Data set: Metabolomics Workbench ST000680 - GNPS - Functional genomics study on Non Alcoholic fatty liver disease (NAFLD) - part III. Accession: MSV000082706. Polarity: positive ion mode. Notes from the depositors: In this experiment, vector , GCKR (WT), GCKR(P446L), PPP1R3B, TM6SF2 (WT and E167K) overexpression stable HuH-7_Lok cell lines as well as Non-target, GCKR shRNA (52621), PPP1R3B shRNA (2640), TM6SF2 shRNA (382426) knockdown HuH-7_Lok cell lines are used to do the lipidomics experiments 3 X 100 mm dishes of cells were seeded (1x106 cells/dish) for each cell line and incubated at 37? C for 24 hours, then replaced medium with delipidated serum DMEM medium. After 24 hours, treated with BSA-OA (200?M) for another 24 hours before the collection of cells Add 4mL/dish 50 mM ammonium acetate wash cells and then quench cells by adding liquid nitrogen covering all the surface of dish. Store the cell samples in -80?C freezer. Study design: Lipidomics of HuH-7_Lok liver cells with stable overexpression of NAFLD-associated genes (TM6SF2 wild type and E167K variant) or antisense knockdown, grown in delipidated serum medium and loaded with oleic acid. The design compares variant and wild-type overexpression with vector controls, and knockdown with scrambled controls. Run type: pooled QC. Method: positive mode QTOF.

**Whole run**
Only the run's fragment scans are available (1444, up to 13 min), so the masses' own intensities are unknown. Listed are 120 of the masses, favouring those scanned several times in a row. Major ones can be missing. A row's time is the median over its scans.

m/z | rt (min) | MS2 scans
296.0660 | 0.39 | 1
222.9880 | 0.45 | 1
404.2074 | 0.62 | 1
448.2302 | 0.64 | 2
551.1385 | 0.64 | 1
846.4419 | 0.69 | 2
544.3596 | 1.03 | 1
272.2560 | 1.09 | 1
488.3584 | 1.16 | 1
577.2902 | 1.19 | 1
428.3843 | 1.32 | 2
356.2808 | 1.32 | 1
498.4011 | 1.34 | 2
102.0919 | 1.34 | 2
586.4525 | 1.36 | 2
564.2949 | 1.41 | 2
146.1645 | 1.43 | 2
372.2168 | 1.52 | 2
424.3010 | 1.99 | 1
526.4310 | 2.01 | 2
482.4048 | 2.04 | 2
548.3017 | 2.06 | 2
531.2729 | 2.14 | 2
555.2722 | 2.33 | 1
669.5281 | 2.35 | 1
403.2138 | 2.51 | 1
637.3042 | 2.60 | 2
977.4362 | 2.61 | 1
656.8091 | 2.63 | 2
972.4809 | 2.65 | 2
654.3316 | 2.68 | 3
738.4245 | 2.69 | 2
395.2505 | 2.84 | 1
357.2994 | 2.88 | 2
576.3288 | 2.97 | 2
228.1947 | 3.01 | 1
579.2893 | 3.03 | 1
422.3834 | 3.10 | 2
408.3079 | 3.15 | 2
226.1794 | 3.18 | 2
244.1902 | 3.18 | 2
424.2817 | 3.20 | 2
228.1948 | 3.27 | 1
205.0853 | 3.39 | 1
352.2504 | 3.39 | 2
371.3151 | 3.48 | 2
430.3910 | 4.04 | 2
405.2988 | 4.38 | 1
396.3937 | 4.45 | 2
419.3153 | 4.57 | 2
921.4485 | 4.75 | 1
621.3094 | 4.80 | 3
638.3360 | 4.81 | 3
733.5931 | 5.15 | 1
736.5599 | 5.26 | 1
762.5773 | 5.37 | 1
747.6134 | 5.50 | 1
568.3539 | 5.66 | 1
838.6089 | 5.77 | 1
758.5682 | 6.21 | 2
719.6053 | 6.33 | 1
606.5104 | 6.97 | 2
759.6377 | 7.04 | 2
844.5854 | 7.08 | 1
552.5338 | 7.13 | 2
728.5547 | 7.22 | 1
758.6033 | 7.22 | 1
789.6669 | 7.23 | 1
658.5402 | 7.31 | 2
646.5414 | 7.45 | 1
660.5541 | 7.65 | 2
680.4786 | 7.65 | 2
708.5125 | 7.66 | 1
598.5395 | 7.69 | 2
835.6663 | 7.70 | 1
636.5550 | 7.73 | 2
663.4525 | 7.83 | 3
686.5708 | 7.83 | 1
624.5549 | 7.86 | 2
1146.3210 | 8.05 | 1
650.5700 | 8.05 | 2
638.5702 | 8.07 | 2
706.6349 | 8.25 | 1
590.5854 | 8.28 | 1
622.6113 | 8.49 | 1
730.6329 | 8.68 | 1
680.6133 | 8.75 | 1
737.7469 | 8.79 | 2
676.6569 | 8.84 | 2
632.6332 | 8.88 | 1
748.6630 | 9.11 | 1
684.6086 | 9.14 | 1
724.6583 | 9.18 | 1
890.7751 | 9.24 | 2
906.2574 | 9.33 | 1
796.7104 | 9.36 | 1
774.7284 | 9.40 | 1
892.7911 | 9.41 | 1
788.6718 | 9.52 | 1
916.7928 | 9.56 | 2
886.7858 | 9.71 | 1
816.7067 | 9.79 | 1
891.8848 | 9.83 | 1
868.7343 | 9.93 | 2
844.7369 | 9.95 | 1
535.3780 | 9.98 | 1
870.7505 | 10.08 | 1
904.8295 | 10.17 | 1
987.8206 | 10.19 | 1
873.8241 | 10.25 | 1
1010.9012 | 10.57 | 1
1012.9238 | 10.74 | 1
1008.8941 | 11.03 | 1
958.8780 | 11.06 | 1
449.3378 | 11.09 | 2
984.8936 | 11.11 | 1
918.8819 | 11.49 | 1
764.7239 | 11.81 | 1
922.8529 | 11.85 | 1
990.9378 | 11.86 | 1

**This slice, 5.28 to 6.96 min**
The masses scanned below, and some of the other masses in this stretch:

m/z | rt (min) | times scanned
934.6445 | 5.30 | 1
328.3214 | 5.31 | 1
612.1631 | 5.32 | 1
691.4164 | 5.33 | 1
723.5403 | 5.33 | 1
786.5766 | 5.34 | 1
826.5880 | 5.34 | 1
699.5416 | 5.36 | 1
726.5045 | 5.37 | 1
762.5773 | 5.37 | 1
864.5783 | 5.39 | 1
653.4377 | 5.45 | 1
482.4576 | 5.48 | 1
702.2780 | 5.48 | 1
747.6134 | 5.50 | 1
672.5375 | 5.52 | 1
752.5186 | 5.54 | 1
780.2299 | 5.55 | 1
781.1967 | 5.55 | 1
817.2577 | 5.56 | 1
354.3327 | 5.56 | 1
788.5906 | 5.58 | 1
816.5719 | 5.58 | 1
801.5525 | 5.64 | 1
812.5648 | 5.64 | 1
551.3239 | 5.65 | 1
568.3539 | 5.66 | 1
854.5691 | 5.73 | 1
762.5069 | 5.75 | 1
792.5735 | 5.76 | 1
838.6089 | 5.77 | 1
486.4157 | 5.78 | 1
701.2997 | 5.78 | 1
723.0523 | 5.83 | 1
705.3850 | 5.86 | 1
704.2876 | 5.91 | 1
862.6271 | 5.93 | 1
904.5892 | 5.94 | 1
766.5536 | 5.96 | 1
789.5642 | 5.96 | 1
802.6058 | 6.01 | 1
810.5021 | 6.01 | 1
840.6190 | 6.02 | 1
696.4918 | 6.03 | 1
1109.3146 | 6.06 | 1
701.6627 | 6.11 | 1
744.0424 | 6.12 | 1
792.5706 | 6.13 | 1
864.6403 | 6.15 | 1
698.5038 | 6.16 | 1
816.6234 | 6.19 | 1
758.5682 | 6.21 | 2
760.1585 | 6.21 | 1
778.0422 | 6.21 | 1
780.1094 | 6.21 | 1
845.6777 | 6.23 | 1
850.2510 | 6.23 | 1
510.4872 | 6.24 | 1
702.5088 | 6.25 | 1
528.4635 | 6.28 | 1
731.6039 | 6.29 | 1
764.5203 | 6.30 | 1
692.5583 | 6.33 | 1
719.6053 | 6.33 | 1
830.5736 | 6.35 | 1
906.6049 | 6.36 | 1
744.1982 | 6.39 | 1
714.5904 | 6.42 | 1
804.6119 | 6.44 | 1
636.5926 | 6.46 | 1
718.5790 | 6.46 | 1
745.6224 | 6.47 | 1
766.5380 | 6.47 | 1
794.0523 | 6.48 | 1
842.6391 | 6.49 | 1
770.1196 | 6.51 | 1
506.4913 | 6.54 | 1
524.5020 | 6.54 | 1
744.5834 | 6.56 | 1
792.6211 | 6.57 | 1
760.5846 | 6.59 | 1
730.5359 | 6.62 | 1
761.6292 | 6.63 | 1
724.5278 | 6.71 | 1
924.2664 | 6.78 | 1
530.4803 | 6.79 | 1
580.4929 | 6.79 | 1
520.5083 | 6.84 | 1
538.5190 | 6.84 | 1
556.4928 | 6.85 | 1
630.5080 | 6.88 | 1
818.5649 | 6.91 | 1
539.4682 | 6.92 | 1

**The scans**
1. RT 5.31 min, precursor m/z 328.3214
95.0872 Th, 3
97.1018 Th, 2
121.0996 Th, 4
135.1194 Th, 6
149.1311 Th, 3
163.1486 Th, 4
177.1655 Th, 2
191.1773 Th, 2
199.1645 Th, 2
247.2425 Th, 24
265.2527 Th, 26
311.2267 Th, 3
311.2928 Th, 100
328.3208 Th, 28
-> Likely the lipid FA 18:1 ethyl ester (C20H38O2, [M+NH4]+).
Assigned peaks:
m/z 163.1486 C12H19+
m/z 247.2425 C18H31+
m/z 265.2527 C18H33O+
m/z 311.2928 C20H39O2+ loss of NH3
m/z 328.3208 C20H42NO2+ (precursor)

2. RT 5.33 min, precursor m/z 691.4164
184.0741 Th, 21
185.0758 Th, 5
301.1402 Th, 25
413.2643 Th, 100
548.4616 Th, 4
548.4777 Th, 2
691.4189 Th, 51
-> Ion C40H60NaO8+, likely [M+Na]+ of C40H60O8; structure open.
Assigned peaks:
m/z 301.1402 C16H22NaO4+
m/z 413.2643 C24H38NaO4+
m/z 691.4189 C40H60NaO8+ (precursor)

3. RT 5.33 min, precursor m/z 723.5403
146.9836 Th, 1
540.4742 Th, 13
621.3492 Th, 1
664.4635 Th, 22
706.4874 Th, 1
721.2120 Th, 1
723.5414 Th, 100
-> Tentatively the lipid SM 34:2;O2 (C39H77N2O6P, [M+Na]+).
Assigned peaks:
m/z 664.4635 C36H68NNaO6P+ loss of C3H9N
m/z 723.5414 C39H77N2NaO6P+ (precursor)

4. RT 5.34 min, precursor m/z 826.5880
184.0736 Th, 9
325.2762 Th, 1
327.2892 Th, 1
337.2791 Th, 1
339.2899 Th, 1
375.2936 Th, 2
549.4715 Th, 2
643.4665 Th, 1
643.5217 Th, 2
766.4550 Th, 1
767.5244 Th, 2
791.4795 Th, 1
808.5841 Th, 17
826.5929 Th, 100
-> Tentatively the lipid PC 38:4;O (C46H84NO9P, [M+H]+). A better scan would help confirm this.
Assigned peaks:
m/z 184.0736 C5H15NO4P+
m/z 327.2892 C20H39O3+
m/z 339.2899 C21H39O3+
m/z 643.4665 C36H68O7P+
m/z 643.5217 C41H72O3P+
m/z 767.5244 C43H76O9P+ loss of C3H9N
m/z 808.5841 C46H83NO8P+ loss of H2O
m/z 826.5929 C46H85NO9P+ (precursor)

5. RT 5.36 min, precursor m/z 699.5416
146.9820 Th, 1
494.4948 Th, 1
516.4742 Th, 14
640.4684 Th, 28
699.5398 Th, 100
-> Ion C37H77N2NaO6P+, likely [M+Na]+ of C37H77N2O6P; structure open.
Assigned peaks:
m/z 494.4948 C32H64NO2+
m/z 640.4684 C34H68NNaO6P+ loss of C3H9N
m/z 699.5398 C37H77N2NaO6P+ (precursor)

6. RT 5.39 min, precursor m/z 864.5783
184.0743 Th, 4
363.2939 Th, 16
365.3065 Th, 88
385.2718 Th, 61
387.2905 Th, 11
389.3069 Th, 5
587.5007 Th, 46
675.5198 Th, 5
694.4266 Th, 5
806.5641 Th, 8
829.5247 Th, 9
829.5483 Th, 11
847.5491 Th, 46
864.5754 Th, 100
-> Best ion formula, uncertain: C48H83NO10P+.
Assigned peaks:
m/z 184.0743 C5H15NO4P+
m/z 363.2939 C26H37N+•
m/z 365.3065 C23H41O3+
m/z 387.2905 C25H39O3+
m/z 389.3069 C25H41O3+
m/z 587.5007 C38H67O4+
m/z 675.5198 C41H71O7+
m/z 806.5641 C46H81NO8P+ loss of C2H2O2
m/z 847.5491 C48H80O10P+ loss of NH3
m/z 864.5754 C48H83NO10P+ (precursor)

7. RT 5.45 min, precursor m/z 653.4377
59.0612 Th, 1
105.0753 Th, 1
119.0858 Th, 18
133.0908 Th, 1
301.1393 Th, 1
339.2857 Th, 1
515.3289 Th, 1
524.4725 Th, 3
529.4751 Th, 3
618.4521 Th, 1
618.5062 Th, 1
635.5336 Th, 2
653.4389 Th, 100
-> Best ion formula, uncertain: C40H61O7+. Another ion of the same compound would help confirm this.
Assigned peaks:
m/z 119.0858 C9H11+
m/z 653.4389 C40H61O7+ (precursor)

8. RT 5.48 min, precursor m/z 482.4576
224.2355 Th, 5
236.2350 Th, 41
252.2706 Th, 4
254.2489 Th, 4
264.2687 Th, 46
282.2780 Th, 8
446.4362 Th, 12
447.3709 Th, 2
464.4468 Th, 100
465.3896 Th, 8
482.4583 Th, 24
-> Cer 30:1;O2, C30H59NO3, [M+H]+; ceramide by its class-specific fragments. Only the total of carbons and double bonds is known.
Assigned peaks:
m/z 254.2489 C16H32NO+
m/z 264.2687 C18H34N+
m/z 282.2780 C18H36NO+
m/z 446.4362 C30H56NO+ loss of 2 H2O
m/z 464.4468 C30H58NO2+ loss of H2O
m/z 482.4583 C30H60NO3+ (precursor)

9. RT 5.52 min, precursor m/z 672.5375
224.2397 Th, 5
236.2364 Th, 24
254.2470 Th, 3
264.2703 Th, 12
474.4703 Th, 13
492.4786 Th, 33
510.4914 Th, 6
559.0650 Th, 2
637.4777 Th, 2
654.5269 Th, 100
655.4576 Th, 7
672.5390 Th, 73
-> Likely the lipid HexCer 32:1;O2 (C38H73NO8, [M+H]+).
Assigned peaks:
m/z 236.2364 C16H30N+
m/z 264.2703 C18H34N+
m/z 474.4703 C32H60NO+
m/z 492.4786 C32H62NO2+
m/z 510.4914 C32H64NO3+
m/z 654.5269 C38H72NO7+ loss of H2O
m/z 672.5390 C38H74NO8+ (precursor)

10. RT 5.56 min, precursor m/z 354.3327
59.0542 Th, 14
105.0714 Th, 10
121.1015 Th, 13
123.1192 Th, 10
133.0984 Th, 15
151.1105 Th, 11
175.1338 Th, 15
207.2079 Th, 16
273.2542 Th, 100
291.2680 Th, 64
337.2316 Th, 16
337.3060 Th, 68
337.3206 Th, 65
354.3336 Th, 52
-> Best ion formula, uncertain: C22H44NO2+. A better scan would help confirm this.

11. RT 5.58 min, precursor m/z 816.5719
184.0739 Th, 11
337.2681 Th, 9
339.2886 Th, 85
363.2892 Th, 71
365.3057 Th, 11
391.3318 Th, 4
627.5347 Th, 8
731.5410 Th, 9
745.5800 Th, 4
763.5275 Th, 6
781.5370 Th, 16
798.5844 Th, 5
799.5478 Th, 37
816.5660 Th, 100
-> Precursor loses NH3 to 799.5478, H2O + NH3 to 781.5370. No confident formula. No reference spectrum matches.

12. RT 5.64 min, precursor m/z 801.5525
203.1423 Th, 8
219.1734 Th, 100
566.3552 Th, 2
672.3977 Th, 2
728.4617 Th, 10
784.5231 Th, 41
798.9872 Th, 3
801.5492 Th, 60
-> Tentatively Irganox 3114, CC(C)(C)c1cc(Cn2c(=O)n(Cc3cc(C(C)(C)C)c(O)c(C(C)(C)C)c3)c(=O)n(Cc3cc(C(C)(C)C)c(O)c(C(C)(C)C)c3)c2=O)cc(C(C)(C)C)c1O (C48H69N3O6, [M+NH4]+). Likely class: Benzene and substituted derivatives.
Assigned peaks:
m/z 203.1423 C14H19O+
m/z 219.1734 C15H23O+
m/z 728.4617 C44H62N3O6+ loss of C4H11N
m/z 784.5231 C48H70N3O6+ loss of NH3
m/z 801.5492 C48H73N4O6+ (precursor)
Ranked candidates for C48H69N3O6 [M+NH4]+:
Irganox 3114, CC(C)(C)c1cc(Cn2c(=O)n(Cc3cc(C(C)(C)C)c(O)c(C(C)(C)C)c3)c(=O)n(Cc3cc(C(C)(C)C)c(O)c(C(C)(C)C)c3)c2=O)cc(C(C)(C)C)c1O: 0.66
other: 0.34

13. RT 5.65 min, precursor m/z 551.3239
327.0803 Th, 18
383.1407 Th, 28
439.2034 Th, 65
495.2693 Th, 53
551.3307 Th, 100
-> Tentatively bis(2,4-ditert-butylphenyl) phenyl phosphate, CC(C)(C)c1ccc(OP(=O)(Oc2ccccc2)Oc2ccc(C(C)(C)C)cc2C(C)(C)C)c(C(C)(C)C)c1 (C34H47O4P, [M+H]+). Likely class: Organic phosphoric acids and derivatives.
Assigned peaks:
m/z 327.0803 C18H16O4P+
m/z 383.1407 C22H24O4P+
m/z 439.2034 C26H32O4P+
m/z 495.2693 C30H40O4P+ loss of C4H8
m/z 551.3307 C34H48O4P+ (precursor)
Ranked candidates for C34H47O4P [M+H]+:
bis(2,4-ditert-butylphenyl) phenyl phosphate, CC(C)(C)c1ccc(OP(=O)(Oc2ccccc2)Oc2ccc(C(C)(C)C)cc2C(C)(C)C)c(C(C)(C)C)c1: 0.55
other: 0.45

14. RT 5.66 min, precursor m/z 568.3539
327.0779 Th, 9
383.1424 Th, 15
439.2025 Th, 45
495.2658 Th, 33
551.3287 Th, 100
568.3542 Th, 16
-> Appears at about the same time as scan 13, and together they fit one molecule, C34H47O4P, as [M+H]+ there and [M+NH4]+ here. That would make the ion C34H51NO4P+.
Assigned peaks:
m/z 327.0779 C18H16O4P+
m/z 383.1424 C22H24O4P+
m/z 439.2025 C26H32O4P+
m/z 495.2658 C30H40O4P+ loss of C4H11N
m/z 551.3287 C34H48O4P+ loss of NH3
m/z 568.3542 C34H51NO4P+ (precursor)
Ranked candidates for C34H47O4P [M+NH4]+:
bis(2,4-ditert-butylphenyl) phenyl phosphate, CC(C)(C)c1ccc(OP(=O)(Oc2ccccc2)Oc2ccc(C(C)(C)C)cc2C(C)(C)C)c(C(C)(C)C)c1: 0.22
CC(C)(C)c1ccc(OP(=O)(Oc2ccc(C(C)(C)C)cc2)Oc2ccc(C(C)(C)C)cc2C(C)(C)C)cc1 (in silico): 0.12
other: 0.66

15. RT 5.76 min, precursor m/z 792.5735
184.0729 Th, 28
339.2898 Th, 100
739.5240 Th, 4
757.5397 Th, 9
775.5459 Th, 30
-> Composition C42H83NO10P+; not identified further. Likely class: Glycerophospholipids.
Assigned peaks:
m/z 184.0729 C5H15NO4P+
m/z 339.2898 C21H39O3+
m/z 757.5397 C42H78O9P+ loss of H2O + NH3
m/z 775.5459 C42H80O10P+ loss of NH3

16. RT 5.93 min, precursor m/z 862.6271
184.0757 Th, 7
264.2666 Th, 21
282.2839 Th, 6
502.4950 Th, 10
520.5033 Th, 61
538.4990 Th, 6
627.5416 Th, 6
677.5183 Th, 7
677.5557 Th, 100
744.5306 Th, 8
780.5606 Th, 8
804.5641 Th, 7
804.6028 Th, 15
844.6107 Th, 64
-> Ion C46H88NO13+, likely [M+H]+ of C46H87NO13; structure open. Likely class: Sphingolipids.
Assigned peaks:
m/z 184.0757 C12H10NO+
m/z 264.2666 C18H34N+
m/z 502.4950 C34H64NO+
m/z 677.5183 C37H73O10+
m/z 677.5557 C38H77O9+
m/z 744.5306 C40H74NO11+
m/z 780.5606 C44H78NO10+
m/z 844.6107 C46H86NO12+ loss of H2O

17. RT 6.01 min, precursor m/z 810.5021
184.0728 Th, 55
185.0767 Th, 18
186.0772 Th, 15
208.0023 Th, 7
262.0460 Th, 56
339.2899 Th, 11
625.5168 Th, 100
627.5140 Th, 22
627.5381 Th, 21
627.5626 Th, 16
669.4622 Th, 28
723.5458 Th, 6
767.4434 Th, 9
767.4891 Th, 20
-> Best ion formula, uncertain: C45H74NNaO8P+. Likely class: Glycerophospholipids. Another ion of the same compound would help confirm this.
Assigned peaks:
m/z 339.2899 C21H39O3+
m/z 627.5626 C41H73NO3+•

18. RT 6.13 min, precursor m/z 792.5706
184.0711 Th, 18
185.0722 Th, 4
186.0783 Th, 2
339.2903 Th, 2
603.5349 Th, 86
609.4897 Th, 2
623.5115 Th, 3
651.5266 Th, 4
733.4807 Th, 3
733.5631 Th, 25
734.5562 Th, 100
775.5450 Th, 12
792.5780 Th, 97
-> Composition C42H83NO10P+; not identified further. Likely class: Glycerophospholipids.
Assigned peaks:
m/z 603.5349 C39H71O4+
m/z 775.5450 C42H80O10P+ loss of NH3
m/z 792.5780 C42H83NO10P+ (precursor)

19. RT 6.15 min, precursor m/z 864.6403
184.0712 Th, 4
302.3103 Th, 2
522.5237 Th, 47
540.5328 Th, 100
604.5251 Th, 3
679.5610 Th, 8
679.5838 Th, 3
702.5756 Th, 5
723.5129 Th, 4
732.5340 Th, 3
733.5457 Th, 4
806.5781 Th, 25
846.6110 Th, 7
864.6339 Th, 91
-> Ion C46H90NO13+, likely [M+H]+ of C46H89NO13; structure open. Likely class: Sphingolipids.
Assigned peaks:
m/z 522.5237 C34H68NO2+
m/z 540.5328 C34H70NO3+
m/z 864.6339 C46H90NO13+ (precursor)

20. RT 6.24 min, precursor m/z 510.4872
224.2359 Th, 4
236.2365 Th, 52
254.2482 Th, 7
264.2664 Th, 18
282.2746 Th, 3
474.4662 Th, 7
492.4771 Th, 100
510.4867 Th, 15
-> Tentatively the lipid Cer 32:1;O2 (C32H63NO3, [M+H]+).
Assigned peaks:
m/z 224.2359 C15H30N+
m/z 236.2365 C16H30N+
m/z 254.2482 C16H32NO+
m/z 474.4662 C32H60NO+ loss of 2 H2O
m/z 492.4771 C32H62NO2+ loss of H2O
m/z 510.4867 C32H64NO3+ (precursor)

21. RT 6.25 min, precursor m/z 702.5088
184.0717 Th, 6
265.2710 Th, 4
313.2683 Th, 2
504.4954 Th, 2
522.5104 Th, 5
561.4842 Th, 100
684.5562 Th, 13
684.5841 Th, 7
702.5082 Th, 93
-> Level 4: C38H73NO8P+.
Assigned peaks:
m/z 561.4842 C36H65O4+
m/z 702.5082 C38H73NO8P+ (precursor)

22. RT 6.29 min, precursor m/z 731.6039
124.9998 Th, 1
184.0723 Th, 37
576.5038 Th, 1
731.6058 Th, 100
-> Level 3: SM 36:1;O2 | C41H83N2O6P | [M+H]+.
Assigned peaks:
m/z 184.0723 C5H15NO4P+
m/z 731.6058 C41H84N2O6P+ (precursor)

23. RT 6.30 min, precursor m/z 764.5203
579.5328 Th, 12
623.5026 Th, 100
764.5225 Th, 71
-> Composition C43H75NO8P+; not identified further.
Assigned peaks:
m/z 579.5328 C37H71O4+
m/z 623.5026 C41H67O4+
m/z 764.5225 C43H75NO8P+ (precursor)

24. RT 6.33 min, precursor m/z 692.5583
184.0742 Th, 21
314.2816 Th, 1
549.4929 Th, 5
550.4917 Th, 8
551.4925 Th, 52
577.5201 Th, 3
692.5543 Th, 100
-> Ranked ion formulas (unconfirmed): C45H74NO4+, score 0.42. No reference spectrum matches.

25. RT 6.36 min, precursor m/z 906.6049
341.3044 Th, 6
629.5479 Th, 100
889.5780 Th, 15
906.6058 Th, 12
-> Tentatively the lipid PI 38:3 (C47H85O13P, [M+NH4]+).
Assigned peaks:
m/z 341.3044 C21H41O3+
m/z 629.5479 C41H73O4+
m/z 889.5780 C47H86O13P+ loss of NH3
m/z 906.6058 C47H89NO13P+ (precursor)

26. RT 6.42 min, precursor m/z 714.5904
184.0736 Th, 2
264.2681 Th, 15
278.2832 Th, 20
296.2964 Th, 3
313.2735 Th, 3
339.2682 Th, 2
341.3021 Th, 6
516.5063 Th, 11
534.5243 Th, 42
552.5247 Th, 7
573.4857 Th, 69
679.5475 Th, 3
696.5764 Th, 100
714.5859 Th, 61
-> Tentatively the lipid HexCer 35:1;O2 (C41H79NO8, [M+H]+).
Assigned peaks:
m/z 264.2681 C18H34N+
m/z 278.2832 C19H36N+
m/z 534.5243 C35H68NO2+
m/z 696.5764 C41H78NO7+ loss of H2O
m/z 714.5859 C41H80NO8+ (precursor)

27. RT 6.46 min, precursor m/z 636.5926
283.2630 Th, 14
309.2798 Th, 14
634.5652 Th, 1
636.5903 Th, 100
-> Ion C40H78NO4+, likely [M]+ of C40H78NO4; structure open. Likely class: Fatty Acyls.
Assigned peaks:
m/z 283.2630 C18H35O2+
m/z 309.2798 C20H37O2+
m/z 636.5903 C40H78NO4+ (precursor)
Ranked candidates for C40H78NO4 [M]+:
CCCCCCCCC=CCCCCCCCC(=O)OCC[N+](C)(C)CCOC(=O)CCCCCCCCCCCCCCC (in silico): 0.21
other: 0.79

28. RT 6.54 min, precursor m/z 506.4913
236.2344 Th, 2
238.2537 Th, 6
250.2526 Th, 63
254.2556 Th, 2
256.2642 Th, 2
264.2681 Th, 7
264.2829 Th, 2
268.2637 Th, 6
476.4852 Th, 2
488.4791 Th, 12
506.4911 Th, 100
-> Composition C33H64NO2+; not identified further.
Assigned peaks:
m/z 238.2537 C16H32N+
m/z 250.2526 C17H32N+
m/z 264.2681 C18H34N+
m/z 268.2637 C17H34NO+
m/z 488.4791 C33H62NO+ loss of H2O
m/z 506.4911 C33H64NO2+ (precursor)

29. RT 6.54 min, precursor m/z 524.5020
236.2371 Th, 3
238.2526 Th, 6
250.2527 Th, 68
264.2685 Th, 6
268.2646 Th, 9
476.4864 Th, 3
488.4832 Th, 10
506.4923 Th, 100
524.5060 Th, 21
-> Tentatively the lipid Cer 33:1;O2 (C33H65NO3, [M+H]+).
Assigned peaks:
m/z 238.2526 C16H32N+
m/z 250.2527 C17H32N+
m/z 264.2685 C18H34N+
m/z 268.2646 C17H34NO+
m/z 488.4832 C33H62NO+ loss of 2 H2O
m/z 506.4923 C33H64NO2+ loss of H2O
m/z 524.5060 C33H66NO3+ (precursor)

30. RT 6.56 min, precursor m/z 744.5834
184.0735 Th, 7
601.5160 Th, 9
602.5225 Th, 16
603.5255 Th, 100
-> Best ion formula, uncertain: C42H81NO7P+. What was isolated is the M+2 isotope of that ion.

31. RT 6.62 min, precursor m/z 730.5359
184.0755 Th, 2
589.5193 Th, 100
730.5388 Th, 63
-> Best ion formula, uncertain: C40H77NO8P+. Likely class: Glycerophospholipids.
Assigned peaks:
m/z 589.5193 C38H69O4+
m/z 730.5388 C40H77NO8P+ (precursor)

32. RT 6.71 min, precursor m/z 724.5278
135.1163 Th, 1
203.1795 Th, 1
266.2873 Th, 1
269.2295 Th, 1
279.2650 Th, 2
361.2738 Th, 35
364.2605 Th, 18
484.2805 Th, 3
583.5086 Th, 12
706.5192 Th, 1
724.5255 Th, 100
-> Tentatively the lipid PE O-36:5 (C41H74NO7P, [M+H]+).
Assigned peaks:
m/z 361.2738 C23H37O3+
m/z 364.2605 C18H39NO4P+
m/z 484.2805 C25H43NO6P+
m/z 583.5086 C39H67O3+
m/z 724.5255 C41H75NO7P+ (precursor)

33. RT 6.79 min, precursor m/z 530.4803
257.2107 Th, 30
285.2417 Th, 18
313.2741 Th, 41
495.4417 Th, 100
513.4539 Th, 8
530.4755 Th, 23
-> Best ion formula, uncertain: C31H64NO5+.
Assigned peaks:
m/z 257.2107 C15H29O3+
m/z 285.2417 C17H33O3+
m/z 313.2741 C19H37O3+
m/z 495.4417 C31H59O4+ loss of H2O + NH3
m/z 513.4539 C31H61O5+ loss of NH3
m/z 530.4755 C31H64NO5+ (precursor)

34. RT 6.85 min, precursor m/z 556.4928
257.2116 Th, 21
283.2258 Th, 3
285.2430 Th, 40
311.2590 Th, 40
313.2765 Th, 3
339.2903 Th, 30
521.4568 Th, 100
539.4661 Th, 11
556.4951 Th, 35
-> Level 3: DG 30:1 | C33H62O5 | [M+NH4]+.
Assigned peaks:
m/z 257.2116 C15H29O3+
m/z 285.2430 C17H33O3+
m/z 311.2590 C19H35O3+
m/z 339.2903 C21H39O3+
m/z 521.4568 C33H61O4+ loss of H2O + NH3
m/z 539.4661 C33H63O5+ loss of NH3
m/z 556.4951 C33H66NO5+ (precursor)

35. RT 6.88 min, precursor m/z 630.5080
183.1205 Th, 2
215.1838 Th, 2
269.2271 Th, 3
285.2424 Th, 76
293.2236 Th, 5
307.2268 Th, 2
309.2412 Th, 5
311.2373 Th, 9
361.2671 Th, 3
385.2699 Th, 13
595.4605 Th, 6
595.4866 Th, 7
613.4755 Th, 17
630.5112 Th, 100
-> Best ion formula, uncertain: C39H68NO5+.
Assigned peaks:
m/z 285.2424 C17H33O3+
m/z 309.2412 C19H33O3+
m/z 311.2373 C22H31O+
m/z 630.5112 C39H68NO5+ (precursor)

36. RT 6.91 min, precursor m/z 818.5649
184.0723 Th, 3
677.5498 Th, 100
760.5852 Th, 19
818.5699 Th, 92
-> Composition C47H81NO8P+; not identified further. Likely class: Glycerophospholipids.
Assigned peaks:
m/z 677.5498 C45H73O4+
m/z 818.5699 C47H81NO8P+ (precursor)

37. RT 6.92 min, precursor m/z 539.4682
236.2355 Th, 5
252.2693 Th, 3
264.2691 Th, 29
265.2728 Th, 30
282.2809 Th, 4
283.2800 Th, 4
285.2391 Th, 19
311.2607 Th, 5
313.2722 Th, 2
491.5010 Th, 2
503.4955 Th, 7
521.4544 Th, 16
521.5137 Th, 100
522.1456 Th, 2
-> Appears at about the same time as scan 34, and together they fit one molecule, C33H62O5, as [M+NH4]+ there and [M+H]+ here. That would make the ion C33H63O5+.

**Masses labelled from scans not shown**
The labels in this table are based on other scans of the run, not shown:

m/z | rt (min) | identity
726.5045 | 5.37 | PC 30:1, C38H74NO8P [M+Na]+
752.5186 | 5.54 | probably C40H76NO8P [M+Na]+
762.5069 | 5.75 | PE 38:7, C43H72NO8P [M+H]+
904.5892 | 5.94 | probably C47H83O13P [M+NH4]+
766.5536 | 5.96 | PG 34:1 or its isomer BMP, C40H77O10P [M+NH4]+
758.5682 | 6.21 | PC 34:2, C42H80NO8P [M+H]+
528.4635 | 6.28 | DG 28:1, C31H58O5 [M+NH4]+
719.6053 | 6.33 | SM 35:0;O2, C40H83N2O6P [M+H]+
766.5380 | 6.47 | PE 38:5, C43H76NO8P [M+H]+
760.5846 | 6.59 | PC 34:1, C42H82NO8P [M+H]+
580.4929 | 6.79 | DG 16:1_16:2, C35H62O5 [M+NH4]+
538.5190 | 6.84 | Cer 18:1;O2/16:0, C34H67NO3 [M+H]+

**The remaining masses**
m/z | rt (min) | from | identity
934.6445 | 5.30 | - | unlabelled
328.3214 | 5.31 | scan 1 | likely FA 18:1 ethyl ester, C20H38O2 [M+NH4]+
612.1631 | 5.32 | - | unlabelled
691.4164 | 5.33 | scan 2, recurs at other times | probably C40H60O8 [M+Na]+ (perhaps background, or a peak's tail)
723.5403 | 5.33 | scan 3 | tentatively SM 34:2;O2, C39H77N2O6P [M+Na]+
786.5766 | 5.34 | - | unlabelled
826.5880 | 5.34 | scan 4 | tentatively PC 38:4;O, C46H84NO9P [M+H]+
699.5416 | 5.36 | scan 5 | probably C37H77N2O6P [M+Na]+
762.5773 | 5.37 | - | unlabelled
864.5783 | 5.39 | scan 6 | tentatively C48H83NO10P+
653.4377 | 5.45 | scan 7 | tentatively C40H61O7+
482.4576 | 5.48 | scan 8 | Cer 30:1;O2, C30H59NO3 [M+H]+
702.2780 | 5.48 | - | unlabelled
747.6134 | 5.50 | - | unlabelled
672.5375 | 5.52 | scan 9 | likely HexCer 32:1;O2, C38H73NO8 [M+H]+
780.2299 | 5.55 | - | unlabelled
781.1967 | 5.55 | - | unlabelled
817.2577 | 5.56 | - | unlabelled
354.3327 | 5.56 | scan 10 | tentatively C22H44NO2+
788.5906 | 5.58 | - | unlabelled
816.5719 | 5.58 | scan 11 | unlabelled
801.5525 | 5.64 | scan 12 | tentatively Irganox 3114, C48H69N3O6 [M+NH4]+, usually a lab contaminant
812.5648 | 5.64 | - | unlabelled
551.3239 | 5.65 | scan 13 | tentatively bis(2,4-ditert-butylphenyl) phenyl phosphate, C34H47O4P [M+H]+, usually a lab contaminant
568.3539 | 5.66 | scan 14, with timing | probably [M+NH4]+ of the molecule that gives 551.3239 (tentatively bis(2,4-ditert-butylphenyl) phenyl phosphate), usually a lab contaminant
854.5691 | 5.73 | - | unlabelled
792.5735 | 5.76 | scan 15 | C42H83NO10P+
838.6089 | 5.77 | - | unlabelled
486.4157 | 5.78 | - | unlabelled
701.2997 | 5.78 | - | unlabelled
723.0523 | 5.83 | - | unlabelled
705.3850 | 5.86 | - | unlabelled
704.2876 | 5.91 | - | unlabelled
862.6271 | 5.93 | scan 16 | probably C46H87NO13 [M+H]+
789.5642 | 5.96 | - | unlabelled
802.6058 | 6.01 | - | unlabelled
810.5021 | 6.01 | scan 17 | tentatively C45H74NNaO8P+
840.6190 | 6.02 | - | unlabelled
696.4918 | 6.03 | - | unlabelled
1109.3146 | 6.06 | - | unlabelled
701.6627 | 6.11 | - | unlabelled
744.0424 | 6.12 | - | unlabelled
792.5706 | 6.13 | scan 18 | C42H83NO10P+
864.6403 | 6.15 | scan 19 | probably C46H89NO13 [M+H]+
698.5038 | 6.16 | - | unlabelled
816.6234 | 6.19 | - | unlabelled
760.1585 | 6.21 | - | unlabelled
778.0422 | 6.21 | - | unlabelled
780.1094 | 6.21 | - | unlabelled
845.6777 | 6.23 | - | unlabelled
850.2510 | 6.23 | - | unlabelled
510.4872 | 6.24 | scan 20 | tentatively Cer 32:1;O2, C32H63NO3 [M+H]+
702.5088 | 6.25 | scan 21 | C38H73NO8P+
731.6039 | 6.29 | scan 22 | SM 36:1;O2, C41H83N2O6P [M+H]+
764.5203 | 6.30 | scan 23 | C43H75NO8P+
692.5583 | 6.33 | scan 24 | unlabelled
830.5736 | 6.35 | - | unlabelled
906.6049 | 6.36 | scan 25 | tentatively PI 38:3, C47H85O13P [M+NH4]+
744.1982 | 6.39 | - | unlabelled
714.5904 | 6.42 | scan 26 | tentatively HexCer 35:1;O2, C41H79NO8 [M+H]+
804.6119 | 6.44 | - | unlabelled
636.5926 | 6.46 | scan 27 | probably C40H78NO4 [M]+
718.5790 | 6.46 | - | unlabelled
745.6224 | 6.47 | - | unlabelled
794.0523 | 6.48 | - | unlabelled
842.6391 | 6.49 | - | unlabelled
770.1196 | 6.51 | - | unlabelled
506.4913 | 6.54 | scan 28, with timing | probably [M+H-H2O]+ of the molecule that gives 524.5020 (tentatively Cer 33:1;O2)
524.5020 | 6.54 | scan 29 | tentatively Cer 33:1;O2, C33H65NO3 [M+H]+
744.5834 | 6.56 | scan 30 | perhaps an isotope peak of C42H81NO7P+
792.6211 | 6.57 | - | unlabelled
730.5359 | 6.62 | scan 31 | tentatively C40H77NO8P+
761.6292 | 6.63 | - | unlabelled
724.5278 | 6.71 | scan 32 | tentatively PE O-36:5, C41H74NO7P [M+H]+
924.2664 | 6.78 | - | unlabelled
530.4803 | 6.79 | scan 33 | tentatively C31H64NO5+
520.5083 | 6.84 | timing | probably [M+H-H2O]+ of the molecule that gives 538.5190 (Cer 18:1;O2/16:0)
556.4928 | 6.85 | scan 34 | DG 30:1, C33H62O5 [M+NH4]+
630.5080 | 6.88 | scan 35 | tentatively C39H68NO5+
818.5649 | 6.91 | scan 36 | C47H81NO8P+
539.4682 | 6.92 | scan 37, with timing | probably [M+H]+ of the molecule that gives 556.4928 (DG 30:1)

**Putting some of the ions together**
- At 5.65 min, 2 masses probably come from one molecule, tentatively bis(2,4-ditert-butylphenyl) phenyl phosphate (C34H47O4P), usually a lab contaminant: 551.3239 [M+H]+ and 568.3539 [M+NH4]+.
- At 6.54 min, 2 masses probably come from one molecule, tentatively Cer 33:1;O2 (C33H65NO3): 524.5020 [M+H]+ and 506.4913 [M+H-H2O]+.
- At 6.84 min, 2 masses probably come from one molecule, Cer 18:1;O2/16:0 (C34H67NO3): 538.5190 [M+H]+ and 520.5083 [M+H-H2O]+.
- At 6.85 min, 2 masses probably come from one molecule, DG 30:1 (C33H62O5): 556.4928 [M+NH4]+ and 539.4682 [M+H]+.